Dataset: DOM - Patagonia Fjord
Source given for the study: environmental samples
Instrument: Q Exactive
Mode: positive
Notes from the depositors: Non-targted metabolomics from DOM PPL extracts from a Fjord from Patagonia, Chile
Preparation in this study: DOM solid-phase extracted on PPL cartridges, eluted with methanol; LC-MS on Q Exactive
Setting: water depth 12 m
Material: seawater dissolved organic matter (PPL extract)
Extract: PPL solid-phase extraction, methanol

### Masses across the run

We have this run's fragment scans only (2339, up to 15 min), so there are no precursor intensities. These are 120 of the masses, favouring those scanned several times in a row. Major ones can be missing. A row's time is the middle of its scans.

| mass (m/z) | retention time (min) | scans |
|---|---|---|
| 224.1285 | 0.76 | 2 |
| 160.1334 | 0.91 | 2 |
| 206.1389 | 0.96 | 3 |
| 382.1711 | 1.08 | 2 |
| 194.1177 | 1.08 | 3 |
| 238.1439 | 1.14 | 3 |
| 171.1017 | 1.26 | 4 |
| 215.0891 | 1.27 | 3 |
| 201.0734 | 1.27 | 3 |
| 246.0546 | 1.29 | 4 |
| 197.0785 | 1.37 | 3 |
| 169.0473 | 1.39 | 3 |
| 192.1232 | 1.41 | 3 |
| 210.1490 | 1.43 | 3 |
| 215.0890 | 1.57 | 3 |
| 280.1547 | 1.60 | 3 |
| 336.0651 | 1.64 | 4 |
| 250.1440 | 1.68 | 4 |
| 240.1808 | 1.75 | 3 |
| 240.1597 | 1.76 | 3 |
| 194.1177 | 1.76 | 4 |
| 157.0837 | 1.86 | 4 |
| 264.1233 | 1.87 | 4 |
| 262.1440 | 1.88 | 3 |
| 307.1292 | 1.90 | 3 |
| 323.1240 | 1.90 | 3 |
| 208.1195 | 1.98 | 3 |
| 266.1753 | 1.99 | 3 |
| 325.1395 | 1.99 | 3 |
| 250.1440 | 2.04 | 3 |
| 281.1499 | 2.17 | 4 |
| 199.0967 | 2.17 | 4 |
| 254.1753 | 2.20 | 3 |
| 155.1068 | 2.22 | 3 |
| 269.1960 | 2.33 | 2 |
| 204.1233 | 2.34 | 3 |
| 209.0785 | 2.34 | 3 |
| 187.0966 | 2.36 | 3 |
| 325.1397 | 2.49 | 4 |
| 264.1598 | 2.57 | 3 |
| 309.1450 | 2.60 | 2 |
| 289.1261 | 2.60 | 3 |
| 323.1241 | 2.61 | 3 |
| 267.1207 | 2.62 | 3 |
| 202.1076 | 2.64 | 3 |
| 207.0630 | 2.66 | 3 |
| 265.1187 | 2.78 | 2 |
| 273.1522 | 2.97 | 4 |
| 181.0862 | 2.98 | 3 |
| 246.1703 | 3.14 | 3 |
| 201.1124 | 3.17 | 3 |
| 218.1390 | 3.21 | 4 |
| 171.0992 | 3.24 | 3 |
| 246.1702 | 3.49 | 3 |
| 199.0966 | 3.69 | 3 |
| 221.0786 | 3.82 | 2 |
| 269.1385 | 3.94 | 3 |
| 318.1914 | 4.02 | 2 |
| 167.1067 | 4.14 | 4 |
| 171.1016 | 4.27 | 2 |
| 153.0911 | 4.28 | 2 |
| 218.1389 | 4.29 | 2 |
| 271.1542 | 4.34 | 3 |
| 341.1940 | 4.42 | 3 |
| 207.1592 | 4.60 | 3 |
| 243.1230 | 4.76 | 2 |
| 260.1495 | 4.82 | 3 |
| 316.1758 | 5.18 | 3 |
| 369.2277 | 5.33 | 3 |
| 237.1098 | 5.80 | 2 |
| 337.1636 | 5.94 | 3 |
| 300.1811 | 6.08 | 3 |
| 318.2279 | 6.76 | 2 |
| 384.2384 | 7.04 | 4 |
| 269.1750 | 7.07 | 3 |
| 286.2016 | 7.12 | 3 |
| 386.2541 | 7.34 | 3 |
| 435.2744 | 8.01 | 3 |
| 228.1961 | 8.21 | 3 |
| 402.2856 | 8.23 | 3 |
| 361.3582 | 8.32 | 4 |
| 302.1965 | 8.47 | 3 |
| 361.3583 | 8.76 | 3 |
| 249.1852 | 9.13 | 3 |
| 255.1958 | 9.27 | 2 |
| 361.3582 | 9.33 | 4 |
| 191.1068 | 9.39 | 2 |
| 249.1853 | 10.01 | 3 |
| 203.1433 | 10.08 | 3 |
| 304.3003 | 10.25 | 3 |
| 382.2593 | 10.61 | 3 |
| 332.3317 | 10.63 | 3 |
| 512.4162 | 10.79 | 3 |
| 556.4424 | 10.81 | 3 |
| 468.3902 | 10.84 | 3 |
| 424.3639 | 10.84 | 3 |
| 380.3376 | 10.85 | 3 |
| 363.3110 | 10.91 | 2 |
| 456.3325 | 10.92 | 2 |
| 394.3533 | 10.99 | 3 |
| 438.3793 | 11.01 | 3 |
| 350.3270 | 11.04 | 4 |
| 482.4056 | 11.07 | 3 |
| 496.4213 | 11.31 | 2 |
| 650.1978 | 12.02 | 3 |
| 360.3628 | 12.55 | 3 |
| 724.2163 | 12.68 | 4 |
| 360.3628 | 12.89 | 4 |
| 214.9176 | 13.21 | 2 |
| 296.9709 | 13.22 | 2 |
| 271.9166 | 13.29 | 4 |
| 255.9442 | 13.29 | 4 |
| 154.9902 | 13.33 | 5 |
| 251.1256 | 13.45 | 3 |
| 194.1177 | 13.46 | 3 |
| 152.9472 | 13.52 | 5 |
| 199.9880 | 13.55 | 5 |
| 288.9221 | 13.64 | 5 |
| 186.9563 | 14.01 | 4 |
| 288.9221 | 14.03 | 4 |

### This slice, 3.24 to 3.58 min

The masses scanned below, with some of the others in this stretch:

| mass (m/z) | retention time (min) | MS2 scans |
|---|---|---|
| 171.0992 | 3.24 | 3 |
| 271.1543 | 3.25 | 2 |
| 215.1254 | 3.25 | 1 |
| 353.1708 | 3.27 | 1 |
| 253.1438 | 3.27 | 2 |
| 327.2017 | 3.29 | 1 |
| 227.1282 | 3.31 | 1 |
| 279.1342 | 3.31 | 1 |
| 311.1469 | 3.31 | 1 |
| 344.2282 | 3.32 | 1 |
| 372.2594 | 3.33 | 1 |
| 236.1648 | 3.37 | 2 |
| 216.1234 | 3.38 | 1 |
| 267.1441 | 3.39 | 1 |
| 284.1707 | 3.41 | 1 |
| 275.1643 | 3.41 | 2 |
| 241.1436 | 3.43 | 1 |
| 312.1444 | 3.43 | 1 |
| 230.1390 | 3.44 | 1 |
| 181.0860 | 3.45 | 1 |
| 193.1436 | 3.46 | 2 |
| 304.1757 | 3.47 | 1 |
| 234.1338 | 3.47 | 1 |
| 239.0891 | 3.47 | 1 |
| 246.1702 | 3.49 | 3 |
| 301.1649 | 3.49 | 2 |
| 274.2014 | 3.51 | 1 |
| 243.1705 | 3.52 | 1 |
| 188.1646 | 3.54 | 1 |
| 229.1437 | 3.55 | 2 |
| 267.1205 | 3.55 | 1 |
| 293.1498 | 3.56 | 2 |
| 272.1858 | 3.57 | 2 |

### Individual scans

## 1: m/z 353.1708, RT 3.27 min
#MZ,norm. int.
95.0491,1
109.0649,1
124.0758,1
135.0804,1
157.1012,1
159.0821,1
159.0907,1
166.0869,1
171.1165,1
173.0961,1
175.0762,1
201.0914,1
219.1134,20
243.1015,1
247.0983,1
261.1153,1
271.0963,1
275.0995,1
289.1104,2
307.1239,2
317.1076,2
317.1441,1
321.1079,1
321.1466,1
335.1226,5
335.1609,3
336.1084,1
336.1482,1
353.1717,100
Mass differences fit H2O to 335.1609. Ranked ion formulas (unconfirmed): C17H25N2O6+, score 0.82. If right, neutral C17H24N2O6, [M+H]+. Assuming C17H25N2O6+: fragment formulas: 335.1609 C17H23N2O5+, 271.0963 C16H15O4+, 243.1015 C15H15O3+, 219.1134 C12H15N2O2+, 201.0914 C13H13O2+, 175.0762 C11H11O2+, 173.0961 C12H13O+, 171.1165 C13H15+, 166.0869 C9H12NO2+, 157.1012 C12H13+, 124.0758 C7H10NO+, 109.0649 C7H9O+, 95.0491 C6H7O+. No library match.

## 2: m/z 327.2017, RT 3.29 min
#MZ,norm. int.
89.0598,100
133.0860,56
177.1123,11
The ion is C14H31O8+. Confidence 1.00. Class: Organooxygen compounds.
Peak assignments: 89.0598 C4H9O2+; 177.1123 C8H17O4+

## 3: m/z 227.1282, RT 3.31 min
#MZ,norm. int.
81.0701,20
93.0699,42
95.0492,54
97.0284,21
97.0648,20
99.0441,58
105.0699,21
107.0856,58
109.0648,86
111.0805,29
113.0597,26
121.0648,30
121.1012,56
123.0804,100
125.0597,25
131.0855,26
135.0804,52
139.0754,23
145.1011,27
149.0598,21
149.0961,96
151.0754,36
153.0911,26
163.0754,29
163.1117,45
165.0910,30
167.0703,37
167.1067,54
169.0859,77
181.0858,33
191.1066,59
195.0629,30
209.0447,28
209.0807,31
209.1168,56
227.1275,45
The ion is C12H19O4+. Confidence 1.00.
Peak assignments: 81.0701 C6H9+; 93.0699 C7H9+; 95.0492 C6H7O+; 97.0284 C5H5O2+; 97.0648 C6H9O+; 99.0441 C5H7O2+; 105.0699 C8H9+; 107.0856 C8H11+; 109.0648 C7H9O+; 111.0805 C7H11O+; 113.0597 C6H9O2+; 121.0648 C8H9O+; 125.0597 C7H9O2+; 131.0855 C10H11+; 139.0754 C8H11O2+; 145.1011 C11H13+; 149.0598 C9H9O2+; 151.0754 C9H11O2+; 153.0911 C9H13O2+; 163.0754 C10H11O2+; 163.1117 C11H15O+; 165.0910 C10H13O2+; 167.0703 C9H11O3+; 167.1067 C10H15O2+; 169.0859 C9H13O3+; 181.0858 C10H13O3+; 191.1066 C12H15O2+; 209.1168 C12H17O3+; 227.1275 C12H19O4+ precursor

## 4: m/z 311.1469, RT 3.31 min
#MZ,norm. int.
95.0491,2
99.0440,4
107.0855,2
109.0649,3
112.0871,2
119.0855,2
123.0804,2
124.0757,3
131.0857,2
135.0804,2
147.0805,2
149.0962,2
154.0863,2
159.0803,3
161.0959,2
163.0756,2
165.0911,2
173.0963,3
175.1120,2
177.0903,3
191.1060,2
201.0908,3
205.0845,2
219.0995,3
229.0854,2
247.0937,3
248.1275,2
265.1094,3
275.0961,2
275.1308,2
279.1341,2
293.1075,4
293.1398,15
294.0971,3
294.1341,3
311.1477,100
Ion formula probably C14H24NaO6+. Confidence 0.60.
Peak assignments: 95.0491 C6H7O+; 99.0440 C5H7O2+; 107.0855 C8H11+; 109.0649 C7H9O+; 119.0855 C9H11+; 131.0857 C10H11+; 147.0805 C10H11O+; 159.0803 C11H11O+; 161.0959 C11H13O+; 163.0756 C10H11O2+; 165.0911 C10H13O2+; 173.0963 C12H13O+; 175.1120 C12H15O+; 177.0903 C11H13O2+; 191.1060 C12H15O2+; 201.0908 C13H13O2+; 205.0845 C10H14NaO3+; 219.0995 C11H16NaO3+; 311.1477 C14H24NaO6+ precursor

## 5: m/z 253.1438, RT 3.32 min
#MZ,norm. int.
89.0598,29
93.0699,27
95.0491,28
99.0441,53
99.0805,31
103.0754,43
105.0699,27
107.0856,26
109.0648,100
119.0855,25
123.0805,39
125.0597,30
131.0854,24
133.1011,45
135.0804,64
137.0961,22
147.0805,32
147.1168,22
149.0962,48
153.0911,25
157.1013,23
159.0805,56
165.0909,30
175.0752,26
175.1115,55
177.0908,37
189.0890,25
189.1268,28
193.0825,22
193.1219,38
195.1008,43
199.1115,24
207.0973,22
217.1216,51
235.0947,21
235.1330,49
The ion is C14H21O4+. Confidence 1.00.
Peak assignments: 93.0699 C7H9+; 95.0491 C6H7O+; 99.0441 C5H7O2+; 99.0805 C6H11O+; 103.0754 C5H11O2+; 105.0699 C8H9+; 107.0856 C8H11+; 109.0648 C7H9O+; 119.0855 C9H11+; 125.0597 C7H9O2+; 131.0854 C10H11+; 137.0961 C9H13O+; 147.0805 C10H11O+; 147.1168 C11H15+; 153.0911 C9H13O2+; 157.1013 C12H13+; 159.0805 C11H11O+; 165.0909 C10H13O2+; 175.0752 C11H11O2+; 175.1115 C12H15O+; 177.0908 C11H13O2+; 189.1268 C13H17O+; 193.1219 C12H17O2+; 195.1008 C11H15O3+; 199.1115 C14H15O+; 217.1216 C14H17O2+; 235.1330 C14H19O3+

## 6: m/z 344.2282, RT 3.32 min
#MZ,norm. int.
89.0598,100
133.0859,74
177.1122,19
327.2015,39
Best structure, with high confidence: heptaethylene glycol, OCCOCCOCCOCCOCCOCCOCCO (C14H30O8, [M+NH4]+). Confidence 0.96. Class: Organooxygen compounds.
Structure candidates for C14H30O8 [M+NH4]+, most likely first: 0.96 heptaethylene glycol, OCCOCCOCCOCCOCCOCCOCCO; 0.04 none of these
Peak assignments: 89.0598 C4H9O2+; 177.1122 C8H17O4+; 327.2015 C14H31O8+

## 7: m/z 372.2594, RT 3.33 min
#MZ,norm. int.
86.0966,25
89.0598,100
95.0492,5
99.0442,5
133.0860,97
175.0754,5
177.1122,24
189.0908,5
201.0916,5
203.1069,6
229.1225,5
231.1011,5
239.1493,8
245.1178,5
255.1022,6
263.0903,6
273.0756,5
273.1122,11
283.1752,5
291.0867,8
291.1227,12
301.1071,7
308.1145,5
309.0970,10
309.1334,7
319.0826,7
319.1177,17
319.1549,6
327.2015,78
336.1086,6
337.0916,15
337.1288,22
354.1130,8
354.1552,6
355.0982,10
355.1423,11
The ion is C16H38NO8+. Confidence 0.96. Class: Organooxygen compounds.
Peak assignments: 89.0598 C4H9O2+; 95.0492 C6H7O+; 99.0442 C5H7O2+; 175.0754 C11H11O2+; 177.1122 C8H17O4+; 189.0908 C12H13O2+; 203.1069 C13H15O2+; 239.1493 C10H23O6+; 283.1752 C12H27O7+; 327.2015 C14H31O8+

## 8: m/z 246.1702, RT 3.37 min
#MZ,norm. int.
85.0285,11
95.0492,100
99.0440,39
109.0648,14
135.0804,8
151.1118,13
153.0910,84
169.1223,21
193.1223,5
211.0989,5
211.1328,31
The ion is C12H24NO4+. Confidence 1.00.
Peak assignments: 85.0285 C4H5O2+; 95.0492 C6H7O+; 99.0440 C5H7O2+; 109.0648 C7H9O+; 151.1118 C10H15O+; 153.0910 C9H13O2+; 169.1223 C10H17O2+; 193.1223 C12H17O2+; 211.1328 C12H19O3+

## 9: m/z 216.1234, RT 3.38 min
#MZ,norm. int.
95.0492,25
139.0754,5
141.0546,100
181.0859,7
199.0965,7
C10H18NO4+; most likely C10H14O4 as [M+NH4]+. No structure assigned. Confidence 0.99.
Peak assignments: 95.0492 C6H7O+; 139.0754 C8H11O2+; 141.0546 C7H9O3+; 181.0859 C10H13O3+; 199.0965 C10H15O4+

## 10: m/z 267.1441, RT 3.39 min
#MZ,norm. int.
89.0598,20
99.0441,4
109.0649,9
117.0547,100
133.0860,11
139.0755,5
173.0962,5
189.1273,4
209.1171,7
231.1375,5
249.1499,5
C11H23O7+; most likely C11H22O7 as [M+H]+. No structure assigned. Confidence 0.99.
Peak assignments: 89.0598 C4H9O2+; 99.0441 C5H7O2+; 109.0649 C7H9O+; 117.0547 C5H9O3+; 139.0755 C8H11O2+

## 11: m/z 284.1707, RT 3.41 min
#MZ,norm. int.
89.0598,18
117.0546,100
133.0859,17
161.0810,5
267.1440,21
Comes out with scan 10, and the two masses fit one molecule, C11H22O7, as [M+H]+ there and [M+NH4]+ here. [M+NH4]+ of C11H22O7; best candidate, uncertain: COC(=O)COCCOCCOCCOCCO. Confidence 0.69. Class: Carboxylic acids and derivatives.
Structure candidates for C11H22O7 [M+NH4]+, most likely first: 0.69 COC(=O)COCCOCCOCCOCCO; 0.31 none of these
Peak assignments: 89.0598 C4H9O2+; 117.0546 C5H9O3+; 267.1440 C11H23O7+

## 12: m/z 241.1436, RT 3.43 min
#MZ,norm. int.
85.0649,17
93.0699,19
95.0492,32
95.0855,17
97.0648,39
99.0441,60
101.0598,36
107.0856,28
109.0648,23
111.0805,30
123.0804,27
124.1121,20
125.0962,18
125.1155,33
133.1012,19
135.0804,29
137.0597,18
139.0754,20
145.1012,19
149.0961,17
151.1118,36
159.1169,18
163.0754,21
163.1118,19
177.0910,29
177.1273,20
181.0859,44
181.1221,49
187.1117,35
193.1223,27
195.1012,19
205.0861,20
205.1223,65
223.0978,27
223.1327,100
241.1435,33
The ion is C13H21O4+. Confidence 0.99.
Structure candidates for C13H20O4 [M+H]+, most likely first: 0.10 tridecane-2,5,8,11-tetrone, CCC(=O)CCC(=O)CCC(=O)CCC(C)=O; 0.06 tridecane-2,5,8,12-tetrone, CC(=O)CCCC(=O)CCC(=O)CCC(C)=O; 0.06 tridecane-2,5,9,12-tetrone, CC(=O)CCC(=O)CCCC(=O)CCC(C)=O; 0.78 none of these
Peak assignments: 85.0649 C5H9O+; 93.0699 C7H9+; 95.0492 C6H7O+; 95.0855 C7H11+; 97.0648 C6H9O+; 99.0441 C5H7O2+; 101.0598 C5H9O2+; 107.0856 C8H11+; 109.0648 C7H9O+; 111.0805 C7H11O+; 125.0962 C8H13O+; 137.0597 C8H9O2+; 139.0754 C8H11O2+; 145.1012 C11H13+; 151.1118 C10H15O+; 159.1169 C12H15+; 163.0754 C10H11O2+; 163.1118 C11H15O+; 177.0910 C11H13O2+; 177.1273 C12H17O+; 181.0859 C10H13O3+; 181.1221 C11H17O2+; 187.1117 C13H15O+; 193.1223 C12H17O2+; 195.1012 C11H15O3+; 205.1223 C13H17O2+; 223.1327 C13H19O3+; 241.1435 C13H21O4+ precursor

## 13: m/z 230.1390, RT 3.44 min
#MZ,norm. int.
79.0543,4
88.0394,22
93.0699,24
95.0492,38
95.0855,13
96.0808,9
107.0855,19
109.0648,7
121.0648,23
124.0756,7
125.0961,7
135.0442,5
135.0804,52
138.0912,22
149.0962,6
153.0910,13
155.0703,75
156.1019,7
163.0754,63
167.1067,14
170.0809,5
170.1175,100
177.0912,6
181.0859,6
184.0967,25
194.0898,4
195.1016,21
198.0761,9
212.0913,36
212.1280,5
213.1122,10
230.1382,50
The ion is C11H20NO4+. Confidence 0.99.
Peak assignments: 79.0543 C6H7+; 88.0394 C3H6NO2+; 93.0699 C7H9+; 95.0492 C6H7O+; 95.0855 C7H11+; 96.0808 C6H10N+; 107.0855 C8H11+; 109.0648 C7H9O+; 121.0648 C8H9O+; 124.0756 C7H10NO+; 125.0961 C8H13O+; 135.0442 C8H7O2+; 138.0912 C8H12NO+; 153.0910 C9H13O2+; 155.0703 C8H11O3+; 156.1019 C8H14NO2+; 163.0754 C10H11O2+; 167.1067 C10H15O2+; 170.0809 C8H12NO3+; 170.1175 C9H16NO2+; 177.0912 C11H13O2+; 181.0859 C10H13O3+; 184.0967 C9H14NO3+; 195.1016 C11H15O3+; 212.1280 C11H18NO3+; 213.1122 C11H17O4+; 230.1382 C11H20NO4+ precursor

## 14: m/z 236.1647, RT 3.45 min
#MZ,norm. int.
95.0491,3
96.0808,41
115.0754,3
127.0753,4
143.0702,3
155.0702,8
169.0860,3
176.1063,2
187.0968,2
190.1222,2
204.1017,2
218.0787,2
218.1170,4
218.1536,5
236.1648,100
The ion is C14H22NO2+. Confidence 0.96.
Peak assignments: 95.0491 C6H7O+; 96.0808 C6H10N+; 115.0754 C6H11O2+; 127.0753 C7H11O2+; 176.1063 C11H14NO+; 190.1222 C12H16NO+; 218.1536 C14H20NO+; 236.1648 C14H22NO2+ precursor

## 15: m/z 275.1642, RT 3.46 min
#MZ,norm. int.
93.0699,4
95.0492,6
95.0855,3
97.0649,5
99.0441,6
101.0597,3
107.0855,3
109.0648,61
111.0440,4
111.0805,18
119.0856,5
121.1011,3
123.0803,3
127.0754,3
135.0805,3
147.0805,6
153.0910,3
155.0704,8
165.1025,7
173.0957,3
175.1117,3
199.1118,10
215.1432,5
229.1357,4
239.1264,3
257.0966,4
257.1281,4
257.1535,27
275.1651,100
The ion is C17H23O3+. Confidence 1.00.
Peak assignments: 93.0699 C7H9+; 95.0492 C6H7O+; 95.0855 C7H11+; 97.0649 C6H9O+; 99.0441 C5H7O2+; 101.0597 C5H9O2+; 107.0855 C8H11+; 109.0648 C7H9O+; 111.0440 C6H7O2+; 111.0805 C7H11O+; 119.0856 C9H11+; 127.0754 C7H11O2+; 147.0805 C10H11O+; 153.0910 C9H13O2+; 155.0704 C8H11O3+; 173.0957 C12H13O+; 175.1117 C12H15O+; 199.1118 C14H15O+; 215.1432 C15H19O+; 257.1535 C17H21O2+; 275.1651 C17H23O3+ precursor

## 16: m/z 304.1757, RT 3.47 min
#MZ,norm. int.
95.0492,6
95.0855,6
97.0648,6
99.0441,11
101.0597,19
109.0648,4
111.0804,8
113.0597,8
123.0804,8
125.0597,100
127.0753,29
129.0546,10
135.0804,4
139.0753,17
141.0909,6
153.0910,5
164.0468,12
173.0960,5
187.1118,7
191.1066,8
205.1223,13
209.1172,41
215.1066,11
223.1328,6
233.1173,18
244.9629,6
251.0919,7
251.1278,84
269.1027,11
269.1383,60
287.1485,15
C14H26NO6+; most likely C14H22O6 as [M+NH4]+. No structure assigned. Confidence 0.99.
Peak assignments: 95.0492 C6H7O+; 95.0855 C7H11+; 97.0648 C6H9O+; 99.0441 C5H7O2+; 101.0597 C5H9O2+; 109.0648 C7H9O+; 111.0804 C7H11O+; 113.0597 C6H9O2+; 125.0597 C7H9O2+; 127.0753 C7H11O2+; 129.0546 C6H9O3+; 139.0753 C8H11O2+; 141.0909 C8H13O2+; 153.0910 C9H13O2+; 164.0468 C9H8O3+•; 173.0960 C12H13O+; 187.1118 C13H15O+; 191.1066 C12H15O2+; 205.1223 C13H17O2+; 209.1172 C12H17O3+; 215.1066 C14H15O2+; 223.1328 C13H19O3+; 233.1173 C14H17O3+; 251.1278 C14H19O4+; 269.1383 C14H21O5+; 287.1485 C14H23O6+

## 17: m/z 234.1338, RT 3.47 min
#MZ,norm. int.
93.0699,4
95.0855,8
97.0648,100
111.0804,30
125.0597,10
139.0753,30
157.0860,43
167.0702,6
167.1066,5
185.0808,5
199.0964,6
The ion is C10H20NO5+. Confidence 1.00. Class: Lactones.
Peak assignments: 93.0699 C7H9+; 95.0855 C7H11+; 97.0648 C6H9O+; 111.0804 C7H11O+; 125.0597 C7H9O2+; 139.0753 C8H11O2+; 157.0860 C8H13O3+; 167.0702 C9H11O3+; 185.0808 C9H13O4+; 199.0964 C10H15O4+

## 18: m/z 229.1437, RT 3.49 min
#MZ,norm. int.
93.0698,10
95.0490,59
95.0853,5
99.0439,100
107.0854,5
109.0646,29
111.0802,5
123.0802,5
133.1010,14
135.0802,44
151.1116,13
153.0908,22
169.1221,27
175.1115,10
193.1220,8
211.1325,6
C12H21O4+; most likely C12H20O4 as [M+H]+. No structure assigned. Confidence 0.96.
Peak assignments: 93.0698 C7H9+; 95.0490 C6H7O+; 95.0853 C7H11+; 99.0439 C5H7O2+; 107.0854 C8H11+; 109.0646 C7H9O+; 111.0802 C7H11O+; 151.1116 C10H15O+; 153.0908 C9H13O2+; 169.1221 C10H17O2+; 175.1115 C12H15O+; 193.1220 C12H17O2+; 211.1325 C12H19O3+

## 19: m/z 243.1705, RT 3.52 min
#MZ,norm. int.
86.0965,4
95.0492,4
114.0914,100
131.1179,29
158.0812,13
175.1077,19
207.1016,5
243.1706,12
C12H23N2O3+; most likely C12H22N2O3 as [M+H]+. No structure assigned. Confidence 0.84. Class: Carboxylic acids and derivatives.
Peak assignments: 86.0965 C5H12N+; 95.0492 C6H7O+; 114.0914 C6H12NO+; 131.1179 C6H15N2O+; 158.0812 C7H12NO3+; 175.1077 C7H15N2O3+; 243.1706 C12H23N2O3+ precursor

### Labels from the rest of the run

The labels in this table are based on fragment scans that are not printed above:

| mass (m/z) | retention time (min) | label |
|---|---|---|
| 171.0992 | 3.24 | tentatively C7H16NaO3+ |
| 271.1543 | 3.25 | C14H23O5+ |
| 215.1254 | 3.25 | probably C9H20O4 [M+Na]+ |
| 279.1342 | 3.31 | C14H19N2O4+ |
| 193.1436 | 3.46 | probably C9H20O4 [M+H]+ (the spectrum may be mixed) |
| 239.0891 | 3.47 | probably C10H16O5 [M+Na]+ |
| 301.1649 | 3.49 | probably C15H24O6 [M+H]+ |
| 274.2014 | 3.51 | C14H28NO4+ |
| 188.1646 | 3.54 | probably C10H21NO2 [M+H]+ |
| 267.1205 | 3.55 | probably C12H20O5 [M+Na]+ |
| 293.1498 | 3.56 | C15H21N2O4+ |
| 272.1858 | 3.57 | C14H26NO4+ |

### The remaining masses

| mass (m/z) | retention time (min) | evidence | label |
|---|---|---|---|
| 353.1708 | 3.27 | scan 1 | no label |
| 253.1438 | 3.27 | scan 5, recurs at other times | C14H21O4+ (perhaps background, or a peak's tail) |
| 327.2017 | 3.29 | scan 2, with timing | probably [M+H]+ of the molecule that gives 344.2282 (heptaethylene glycol), usually a lab contaminant |
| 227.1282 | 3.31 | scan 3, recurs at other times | C12H19O4+ (perhaps background, or a peak's tail) |
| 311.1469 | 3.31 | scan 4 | tentatively C14H24NaO6+ |
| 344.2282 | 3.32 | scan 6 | heptaethylene glycol, C14H30O8 [M+NH4]+, usually a lab contaminant |
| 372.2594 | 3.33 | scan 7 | C16H38NO8+, in a PEG-type series, so probably a contaminant |
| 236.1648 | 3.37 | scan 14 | C14H22NO2+ |
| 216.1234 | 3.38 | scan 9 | probably C10H14O4 [M+NH4]+ |
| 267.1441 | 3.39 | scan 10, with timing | probably [M+H]+ of the molecule that gives 284.1707 (tentatively COC(=O)COCCOCCOCCOCCO), usually a lab contaminant |
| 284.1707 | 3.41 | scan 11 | tentatively COC(=O)COCCOCCOCCOCCO, C11H22O7 [M+NH4]+, usually a lab contaminant |
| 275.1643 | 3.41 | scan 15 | C17H23O3+ |
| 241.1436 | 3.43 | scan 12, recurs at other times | C13H21O4+ (perhaps background, or a peak's tail) |
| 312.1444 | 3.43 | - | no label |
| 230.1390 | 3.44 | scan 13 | C11H20NO4+ |
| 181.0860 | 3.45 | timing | probably [M+H-2H2O]+ of the molecule that gives 239.0891 (C10H16O5) |
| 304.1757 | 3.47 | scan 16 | probably C14H22O6 [M+NH4]+ |
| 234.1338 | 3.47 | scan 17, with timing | probably [M+NH4]+ of the molecule that gives 239.0891 (C10H16O5) |
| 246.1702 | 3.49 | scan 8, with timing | probably [M+NH4]+ of the molecule that gives 229.1437 (C12H20O4) |
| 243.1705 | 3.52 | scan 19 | probably C12H22N2O3 [M+H]+ |
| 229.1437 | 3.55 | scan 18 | probably C12H20O4 [M+H]+ |

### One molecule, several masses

- At 3.32 min, 2 masses probably come from one molecule, heptaethylene glycol (C14H30O8), usually a lab contaminant: 344.2282 [M+NH4]+ and 327.2017 [M+H]+.
- At 3.41 min, 2 masses probably come from one molecule, tentatively COC(=O)COCCOCCOCCOCCO (C11H22O7), usually a lab contaminant: 284.1707 [M+NH4]+ and 267.1441 [M+H]+.
- At 3.47 min, 3 masses probably come from one molecule, C10H16O5: 239.0891 [M+Na]+, 234.1338 [M+NH4]+ and 181.0860 [M+H-2H2O]+.
- At 3.55 min, 2 masses probably come from one molecule, C12H20O4: 229.1437 [M+H]+ and 246.1702 [M+NH4]+.